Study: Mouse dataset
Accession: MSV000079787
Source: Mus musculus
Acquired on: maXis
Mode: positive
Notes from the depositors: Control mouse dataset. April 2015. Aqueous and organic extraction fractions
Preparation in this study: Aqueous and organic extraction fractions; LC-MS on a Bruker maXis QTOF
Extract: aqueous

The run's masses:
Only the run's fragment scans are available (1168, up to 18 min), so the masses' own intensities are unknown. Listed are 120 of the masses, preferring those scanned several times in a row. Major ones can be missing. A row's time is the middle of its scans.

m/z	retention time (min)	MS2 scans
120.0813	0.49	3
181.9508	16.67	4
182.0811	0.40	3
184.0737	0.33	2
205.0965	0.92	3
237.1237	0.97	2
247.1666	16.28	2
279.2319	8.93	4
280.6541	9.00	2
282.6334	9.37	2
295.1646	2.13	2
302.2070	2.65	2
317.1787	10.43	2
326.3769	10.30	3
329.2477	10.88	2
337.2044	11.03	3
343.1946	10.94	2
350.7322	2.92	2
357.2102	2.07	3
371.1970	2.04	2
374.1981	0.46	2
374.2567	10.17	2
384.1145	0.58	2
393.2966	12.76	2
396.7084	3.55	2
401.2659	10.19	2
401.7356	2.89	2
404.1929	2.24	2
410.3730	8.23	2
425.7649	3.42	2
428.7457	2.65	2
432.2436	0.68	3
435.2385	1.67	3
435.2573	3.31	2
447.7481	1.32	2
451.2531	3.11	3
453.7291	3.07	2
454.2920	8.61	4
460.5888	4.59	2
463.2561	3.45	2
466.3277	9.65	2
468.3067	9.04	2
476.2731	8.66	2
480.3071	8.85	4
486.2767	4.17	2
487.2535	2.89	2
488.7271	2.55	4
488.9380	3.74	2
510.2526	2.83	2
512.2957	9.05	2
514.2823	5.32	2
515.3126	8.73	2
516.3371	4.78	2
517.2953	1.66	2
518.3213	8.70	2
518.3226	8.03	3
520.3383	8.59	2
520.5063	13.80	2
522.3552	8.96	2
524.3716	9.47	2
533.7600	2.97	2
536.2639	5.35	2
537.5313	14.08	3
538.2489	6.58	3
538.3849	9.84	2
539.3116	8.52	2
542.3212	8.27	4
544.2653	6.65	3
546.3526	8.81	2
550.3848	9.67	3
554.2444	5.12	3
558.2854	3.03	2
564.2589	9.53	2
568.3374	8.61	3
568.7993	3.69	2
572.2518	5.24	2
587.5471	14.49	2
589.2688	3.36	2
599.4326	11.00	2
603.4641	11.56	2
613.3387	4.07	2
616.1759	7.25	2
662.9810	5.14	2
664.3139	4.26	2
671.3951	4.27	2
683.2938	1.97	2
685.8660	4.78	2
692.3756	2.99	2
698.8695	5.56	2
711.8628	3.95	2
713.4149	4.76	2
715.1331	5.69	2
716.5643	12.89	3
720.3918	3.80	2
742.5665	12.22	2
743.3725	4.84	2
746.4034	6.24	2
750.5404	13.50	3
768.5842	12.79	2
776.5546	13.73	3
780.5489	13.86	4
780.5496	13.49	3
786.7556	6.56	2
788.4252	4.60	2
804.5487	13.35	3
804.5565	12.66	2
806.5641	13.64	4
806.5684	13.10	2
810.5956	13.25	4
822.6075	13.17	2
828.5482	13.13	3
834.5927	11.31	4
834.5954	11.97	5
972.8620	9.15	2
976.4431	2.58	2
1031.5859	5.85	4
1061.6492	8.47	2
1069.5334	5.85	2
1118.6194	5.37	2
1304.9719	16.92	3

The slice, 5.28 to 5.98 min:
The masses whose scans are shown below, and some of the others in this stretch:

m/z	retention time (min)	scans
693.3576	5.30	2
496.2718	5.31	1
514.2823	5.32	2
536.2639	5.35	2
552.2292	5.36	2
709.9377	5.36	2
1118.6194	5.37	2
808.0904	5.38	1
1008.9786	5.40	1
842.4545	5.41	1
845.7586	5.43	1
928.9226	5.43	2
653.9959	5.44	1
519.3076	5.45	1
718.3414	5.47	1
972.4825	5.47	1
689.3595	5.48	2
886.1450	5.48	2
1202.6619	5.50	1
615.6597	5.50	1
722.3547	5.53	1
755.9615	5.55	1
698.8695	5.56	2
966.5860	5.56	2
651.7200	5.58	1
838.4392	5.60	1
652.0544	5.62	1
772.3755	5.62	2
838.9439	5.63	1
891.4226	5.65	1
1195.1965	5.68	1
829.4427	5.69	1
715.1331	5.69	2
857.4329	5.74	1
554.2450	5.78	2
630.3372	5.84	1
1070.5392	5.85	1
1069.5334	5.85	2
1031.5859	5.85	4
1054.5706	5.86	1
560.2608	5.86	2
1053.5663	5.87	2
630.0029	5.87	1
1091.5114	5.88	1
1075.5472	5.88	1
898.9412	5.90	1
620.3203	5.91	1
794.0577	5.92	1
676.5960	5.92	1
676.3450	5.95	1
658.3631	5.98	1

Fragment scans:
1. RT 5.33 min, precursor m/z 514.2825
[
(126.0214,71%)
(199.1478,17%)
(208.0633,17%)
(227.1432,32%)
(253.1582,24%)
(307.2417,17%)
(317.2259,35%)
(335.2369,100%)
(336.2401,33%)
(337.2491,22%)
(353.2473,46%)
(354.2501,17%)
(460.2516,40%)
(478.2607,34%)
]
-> [M+H]+ of C26H43NO7S; best candidate, uncertain: 7-oxo-taurodeoxycholate, CC(CCC(=O)NCCS(=O)(=O)O)C1CCC2C3C(=O)CC4CC(O)CCC4(C)C3CC(O)C12C.
Assigned peaks: m/z 126.0214 C2H8NO3S+ | m/z 199.1478 C15H19+ | m/z 208.0633 C7H14NO4S+ | m/z 227.1432 C16H19O+ | m/z 253.1582 C18H21O+ | m/z 307.2417 C23H31+ | m/z 317.2259 C24H29+ | m/z 335.2369 C24H31O+ | m/z 353.2473 C24H33O2+ | m/z 460.2516 C26H38NO4S+ (loss of 3 H2O) | m/z 478.2607 C26H40NO5S+ (loss of 2 H2O)
Possible structures for C26H43NO7S [M+H]+ (probability): 7-oxo-taurodeoxycholate, CC(CCC(=O)NCCS(=O)(=O)O)C1CCC2C3C(=O)CC4CC(O)CCC4(C)C3CC(O)C12C 0.69 | other 0.31

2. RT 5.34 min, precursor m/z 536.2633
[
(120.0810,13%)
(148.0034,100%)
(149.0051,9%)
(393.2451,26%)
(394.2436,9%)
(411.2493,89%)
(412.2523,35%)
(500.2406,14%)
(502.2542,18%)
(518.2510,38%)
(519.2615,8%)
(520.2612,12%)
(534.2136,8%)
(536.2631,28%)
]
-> Elutes with scan 1, and together they fit one molecule, C26H43NO7S, as [M+H]+ there and [M+Na]+ here. Going by this scan only: Level 3: C26H43NO7S | [M+Na]+ | CC(CCC(=O)NCCS(=O)(=O)O)C1CCC2C3C(O)CC4CC(=O)CCC4(C)C3CC(O)C12C or isomer.
Assigned peaks: m/z 411.2493 C24H36NaO4+ (loss of C2H7NO3S) | m/z 518.2510 C26H41NNaO6S+ (loss of H2O) | m/z 536.2631 C26H43NNaO7S+ (precursor)

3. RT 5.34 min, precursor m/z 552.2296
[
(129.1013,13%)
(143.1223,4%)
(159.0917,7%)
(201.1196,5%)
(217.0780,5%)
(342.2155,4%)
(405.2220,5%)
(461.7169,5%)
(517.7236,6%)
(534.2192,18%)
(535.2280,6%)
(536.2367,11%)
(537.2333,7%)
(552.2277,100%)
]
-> Precursor loses H2O to 534.2192.

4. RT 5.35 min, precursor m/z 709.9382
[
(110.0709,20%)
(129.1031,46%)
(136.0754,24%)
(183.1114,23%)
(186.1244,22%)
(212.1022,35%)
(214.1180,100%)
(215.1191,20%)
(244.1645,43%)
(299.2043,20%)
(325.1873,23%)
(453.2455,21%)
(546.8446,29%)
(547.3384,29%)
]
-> No confident match or formula.

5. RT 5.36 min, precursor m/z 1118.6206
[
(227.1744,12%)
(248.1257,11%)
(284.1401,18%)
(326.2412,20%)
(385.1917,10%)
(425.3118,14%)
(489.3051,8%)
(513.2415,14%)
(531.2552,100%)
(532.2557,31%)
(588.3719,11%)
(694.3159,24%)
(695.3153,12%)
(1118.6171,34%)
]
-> Ion formula probably C56H84N11O13+.

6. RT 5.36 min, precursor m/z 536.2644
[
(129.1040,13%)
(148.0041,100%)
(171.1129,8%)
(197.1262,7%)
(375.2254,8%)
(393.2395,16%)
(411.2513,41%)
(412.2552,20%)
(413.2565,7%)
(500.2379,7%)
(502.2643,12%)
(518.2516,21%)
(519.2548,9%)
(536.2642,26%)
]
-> Elutes with scan 1, and together they fit one molecule, C26H43NO7S, as [M+H]+ there and [M+Na]+ here. Without that clue: Tentatively CC(CCC(=O)NCCS(=O)(=O)O)C1CCC2C3C(O)CC4CC(=O)CCC4(C)C3CC(O)C12C or a related isomer (C26H43NO7S, [M+Na]+).
Assigned peaks: m/z 148.0041 C2H7NNaO3S+ | m/z 518.2516 C26H41NNaO6S+ (loss of H2O) | m/z 536.2642 C26H43NNaO7S+ (precursor)

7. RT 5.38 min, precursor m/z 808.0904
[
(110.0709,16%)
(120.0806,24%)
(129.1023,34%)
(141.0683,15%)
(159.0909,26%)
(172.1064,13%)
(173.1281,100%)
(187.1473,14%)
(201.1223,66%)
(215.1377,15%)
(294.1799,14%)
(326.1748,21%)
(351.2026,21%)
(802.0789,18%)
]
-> Small ions: 159.0909 C10H11N2+.

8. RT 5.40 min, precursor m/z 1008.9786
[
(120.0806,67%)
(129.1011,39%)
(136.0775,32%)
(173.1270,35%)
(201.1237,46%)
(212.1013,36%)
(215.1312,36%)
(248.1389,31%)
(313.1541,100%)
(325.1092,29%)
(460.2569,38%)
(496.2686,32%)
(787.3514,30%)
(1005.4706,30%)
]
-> No confident match or formula.

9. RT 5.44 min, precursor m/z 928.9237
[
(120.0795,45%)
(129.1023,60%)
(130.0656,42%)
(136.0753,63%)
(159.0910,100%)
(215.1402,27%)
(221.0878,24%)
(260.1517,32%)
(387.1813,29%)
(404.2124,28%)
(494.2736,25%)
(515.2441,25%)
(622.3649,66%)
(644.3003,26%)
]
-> Small ions: 159.0910 C10H11N2+, 130.0656 C9H8N+.

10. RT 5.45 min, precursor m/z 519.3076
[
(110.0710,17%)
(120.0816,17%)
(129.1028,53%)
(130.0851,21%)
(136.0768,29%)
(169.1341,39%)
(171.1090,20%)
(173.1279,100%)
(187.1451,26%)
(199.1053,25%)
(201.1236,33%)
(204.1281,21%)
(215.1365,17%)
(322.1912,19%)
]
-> Small ions: 169.1341 C9H17N2O+.

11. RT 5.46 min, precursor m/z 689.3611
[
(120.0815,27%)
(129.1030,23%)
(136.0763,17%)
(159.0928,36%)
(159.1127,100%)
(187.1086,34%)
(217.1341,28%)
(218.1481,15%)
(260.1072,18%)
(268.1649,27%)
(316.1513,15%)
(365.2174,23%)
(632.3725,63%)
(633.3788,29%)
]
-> Small ions: 136.0763 C8H10NO+.

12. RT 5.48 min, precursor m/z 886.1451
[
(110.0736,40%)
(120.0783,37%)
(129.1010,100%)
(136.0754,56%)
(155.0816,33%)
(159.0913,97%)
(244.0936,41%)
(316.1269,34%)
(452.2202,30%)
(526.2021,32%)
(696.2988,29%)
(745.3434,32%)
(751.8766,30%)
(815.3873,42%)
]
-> No confident match or formula.

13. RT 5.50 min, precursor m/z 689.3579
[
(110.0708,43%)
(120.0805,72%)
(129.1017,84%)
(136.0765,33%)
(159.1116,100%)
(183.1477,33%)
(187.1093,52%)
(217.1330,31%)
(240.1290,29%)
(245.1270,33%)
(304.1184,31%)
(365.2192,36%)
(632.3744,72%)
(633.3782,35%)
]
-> Small ions: 136.0765 C8H10NO+.

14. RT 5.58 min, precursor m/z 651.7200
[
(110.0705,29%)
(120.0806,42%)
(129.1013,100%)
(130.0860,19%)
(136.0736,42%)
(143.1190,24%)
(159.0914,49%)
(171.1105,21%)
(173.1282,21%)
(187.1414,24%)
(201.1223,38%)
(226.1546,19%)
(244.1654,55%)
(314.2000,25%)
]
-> No annotation.

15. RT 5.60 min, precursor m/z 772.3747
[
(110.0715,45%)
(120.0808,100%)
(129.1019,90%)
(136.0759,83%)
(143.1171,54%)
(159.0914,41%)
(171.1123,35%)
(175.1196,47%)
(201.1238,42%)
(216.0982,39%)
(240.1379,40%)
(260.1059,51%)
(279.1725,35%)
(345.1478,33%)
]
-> Not annotated.

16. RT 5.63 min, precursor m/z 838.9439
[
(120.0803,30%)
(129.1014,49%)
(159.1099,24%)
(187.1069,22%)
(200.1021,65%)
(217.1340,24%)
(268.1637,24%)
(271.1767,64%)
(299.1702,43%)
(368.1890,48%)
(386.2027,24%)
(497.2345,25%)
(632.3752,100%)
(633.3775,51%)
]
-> Unassigned.

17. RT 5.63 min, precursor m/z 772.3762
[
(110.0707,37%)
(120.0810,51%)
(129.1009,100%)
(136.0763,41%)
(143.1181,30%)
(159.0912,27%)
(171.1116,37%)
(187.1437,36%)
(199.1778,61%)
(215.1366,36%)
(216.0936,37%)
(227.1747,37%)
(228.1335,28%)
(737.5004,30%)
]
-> Small ions: 159.0912 C10H11N2+, 136.0763 C8H10NO+.

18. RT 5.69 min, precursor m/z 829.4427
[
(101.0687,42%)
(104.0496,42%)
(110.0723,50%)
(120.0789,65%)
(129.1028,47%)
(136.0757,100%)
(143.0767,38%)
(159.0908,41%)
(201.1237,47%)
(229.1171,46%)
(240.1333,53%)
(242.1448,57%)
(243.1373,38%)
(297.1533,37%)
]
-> Small ions: 104.0496 C7H6N+.

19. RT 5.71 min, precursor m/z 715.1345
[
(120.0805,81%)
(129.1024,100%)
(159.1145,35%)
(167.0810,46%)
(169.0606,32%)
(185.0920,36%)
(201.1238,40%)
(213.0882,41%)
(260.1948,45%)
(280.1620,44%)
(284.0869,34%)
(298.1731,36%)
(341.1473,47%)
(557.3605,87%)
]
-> Not annotated.

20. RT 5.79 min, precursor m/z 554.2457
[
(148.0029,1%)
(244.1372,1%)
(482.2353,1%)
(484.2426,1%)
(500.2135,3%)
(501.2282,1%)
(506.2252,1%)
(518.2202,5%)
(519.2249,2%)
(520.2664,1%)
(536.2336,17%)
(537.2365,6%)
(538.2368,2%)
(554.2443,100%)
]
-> Candidate ion formulas, none certain: C27H42NO7P2+, score 0.83. If right, neutral C27H41NO7P2, [M+H]+. Under C27H42NO7P2+: assigned ions: 536.2336 C27H40NO6P2+, 518.2202 C27H38NO5P2+, 500.2135 C27H36NO4P2+. Precursor loses H2O to 536.2336, 3 H2O to 500.2135.

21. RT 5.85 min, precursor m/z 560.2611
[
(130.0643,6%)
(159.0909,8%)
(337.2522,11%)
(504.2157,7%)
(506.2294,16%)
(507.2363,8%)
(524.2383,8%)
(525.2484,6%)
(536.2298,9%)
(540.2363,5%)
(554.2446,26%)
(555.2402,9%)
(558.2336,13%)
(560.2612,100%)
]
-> Precursor loses 2 H2O to 524.2383, 3 H2O to 506.2294. Small ions: 159.0909 C10H11N2+.

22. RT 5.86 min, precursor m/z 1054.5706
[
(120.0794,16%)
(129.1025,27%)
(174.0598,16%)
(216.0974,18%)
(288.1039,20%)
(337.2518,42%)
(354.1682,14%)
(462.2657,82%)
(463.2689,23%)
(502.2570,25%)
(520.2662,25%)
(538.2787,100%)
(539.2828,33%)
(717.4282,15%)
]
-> The ion is C52H90N2NaO14S2+. The selected precursor is its M+1 isotope peak.

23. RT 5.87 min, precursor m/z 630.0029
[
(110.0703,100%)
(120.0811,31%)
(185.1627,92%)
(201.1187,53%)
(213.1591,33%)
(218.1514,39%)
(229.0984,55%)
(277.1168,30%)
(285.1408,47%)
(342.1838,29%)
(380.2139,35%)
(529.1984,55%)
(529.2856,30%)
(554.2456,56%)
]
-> No annotation.

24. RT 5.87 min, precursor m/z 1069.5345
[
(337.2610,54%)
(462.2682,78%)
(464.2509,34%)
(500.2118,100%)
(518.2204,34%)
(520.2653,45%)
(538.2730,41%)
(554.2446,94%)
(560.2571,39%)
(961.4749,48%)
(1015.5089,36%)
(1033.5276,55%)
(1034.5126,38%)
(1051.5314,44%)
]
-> Ion formula probably C52H90KN2O14S2+. Another ion of the same compound would help confirm this.
Assigned peaks: m/z 1015.5089 C52H84KN2O11S2+ (loss of 3 H2O) | m/z 1033.5276 C52H86KN2O12S2+ (loss of 2 H2O) | m/z 1034.5126 C52H85KNO13S2+ (loss of H2O + NH3) | m/z 1051.5314 C52H88KN2O13S2+ (loss of H2O)

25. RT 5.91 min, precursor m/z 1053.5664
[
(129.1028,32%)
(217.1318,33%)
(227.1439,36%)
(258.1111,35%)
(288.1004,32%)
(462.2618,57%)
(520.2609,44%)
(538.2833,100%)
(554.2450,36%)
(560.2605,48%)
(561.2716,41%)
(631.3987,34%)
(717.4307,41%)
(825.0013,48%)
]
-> The ion is C52H90N2NaO14S2+. This scan alone may not settle the call.

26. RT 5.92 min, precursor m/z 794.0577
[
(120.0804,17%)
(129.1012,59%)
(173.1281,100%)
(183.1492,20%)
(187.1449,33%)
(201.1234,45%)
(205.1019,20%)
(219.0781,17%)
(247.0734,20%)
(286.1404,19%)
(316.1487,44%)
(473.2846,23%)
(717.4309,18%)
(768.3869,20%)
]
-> Unassigned.

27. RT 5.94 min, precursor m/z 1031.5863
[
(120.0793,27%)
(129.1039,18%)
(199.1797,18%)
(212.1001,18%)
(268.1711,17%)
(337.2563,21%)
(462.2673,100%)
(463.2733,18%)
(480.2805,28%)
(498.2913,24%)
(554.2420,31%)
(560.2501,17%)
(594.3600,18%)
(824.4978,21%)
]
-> The ion is C52H91N2O14S2+. This scan alone may not settle the call.
Assigned peaks: m/z 199.1797 C11H23N2O+
Possible structures for C26H45NO7S [2M+H]+ (probability): Taurocholic acid, CC(CCC(=O)NCCS(=O)(=O)O)C1CCC2C3C(O)CC4CC(O)CCC4(C)C3CC(O)C12C 0.18 | taurohyocholic acid, CC(CCC(=O)NCCS(=O)(=O)O)C1CCC2C3C(O)C(O)C4CC(O)CCC4(C)C3CCC12C 0.08 | CC(CCC(=O)NCCS(=O)(=O)O)C1C(O)CC2C3C(O)CC4CC(O)CCC4(C)C3CCC21C 0.04 | CC(CCC(=O)NCCS(=O)(=O)O)C1CCC2C3C(O)CC4CC(O)CCC4(C)C3C(O)CC12C 0.03 | other 0.67

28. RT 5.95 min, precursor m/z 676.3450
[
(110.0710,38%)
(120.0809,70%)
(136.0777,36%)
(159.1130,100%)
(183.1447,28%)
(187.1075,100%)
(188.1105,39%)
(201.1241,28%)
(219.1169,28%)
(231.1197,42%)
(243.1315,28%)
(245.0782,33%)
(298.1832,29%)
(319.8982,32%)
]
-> No annotation.

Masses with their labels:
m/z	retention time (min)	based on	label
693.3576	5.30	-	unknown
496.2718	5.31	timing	probably [M+H-H2O]+ of the molecule that gives 514.2823 (tentatively 7-oxo-taurodeoxycholate)
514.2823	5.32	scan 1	tentatively 7-oxo-taurodeoxycholate, C26H43NO7S [M+H]+
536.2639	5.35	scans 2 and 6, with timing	tentatively CC(CCC(=O)NCCS(=O)(=O)O)C1CCC2C3C(O)CC4CC(=O)CCC4(C)C3CC(O)C12C or an isomer, C26H43NO7S [M+Na]+, though it may just be [M+Na]+ of the molecule that gives 514.2823 (tentatively 7-oxo-taurodeoxycholate)
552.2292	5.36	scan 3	unknown
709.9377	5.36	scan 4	unknown
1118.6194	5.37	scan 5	tentatively C56H84N11O13+
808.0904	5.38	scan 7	unknown
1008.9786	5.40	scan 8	unknown
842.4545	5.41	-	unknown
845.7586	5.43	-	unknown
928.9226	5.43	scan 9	unknown
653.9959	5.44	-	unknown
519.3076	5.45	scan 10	unknown
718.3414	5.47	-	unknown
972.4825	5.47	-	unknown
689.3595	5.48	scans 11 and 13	unknown
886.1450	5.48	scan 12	unknown
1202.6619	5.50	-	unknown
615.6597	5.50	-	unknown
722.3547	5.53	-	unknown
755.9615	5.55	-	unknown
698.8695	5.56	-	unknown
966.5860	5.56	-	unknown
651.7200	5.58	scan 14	unknown
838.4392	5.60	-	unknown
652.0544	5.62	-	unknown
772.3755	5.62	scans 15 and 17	unknown
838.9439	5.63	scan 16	unknown
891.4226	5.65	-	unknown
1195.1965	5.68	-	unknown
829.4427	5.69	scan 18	unknown
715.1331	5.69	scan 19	unknown
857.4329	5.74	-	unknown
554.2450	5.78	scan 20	unknown
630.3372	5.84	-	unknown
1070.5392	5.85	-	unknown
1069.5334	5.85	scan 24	tentatively C52H90KN2O14S2+
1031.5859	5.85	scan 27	probably C52H91N2O14S2+
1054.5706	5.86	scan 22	perhaps an isotope peak of C52H90N2NaO14S2+
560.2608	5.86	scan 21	unknown
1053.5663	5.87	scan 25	probably C52H90N2NaO14S2+
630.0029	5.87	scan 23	unknown
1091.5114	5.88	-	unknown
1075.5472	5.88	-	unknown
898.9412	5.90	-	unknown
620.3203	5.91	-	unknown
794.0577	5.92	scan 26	unknown
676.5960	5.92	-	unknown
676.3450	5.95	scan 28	unknown
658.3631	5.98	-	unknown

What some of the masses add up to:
- At 5.32 min, 2 masses probably come from one molecule, tentatively 7-oxo-taurodeoxycholate (C26H43NO7S): 514.2823 [M+H]+ and 496.2718 [M+H-H2O]+.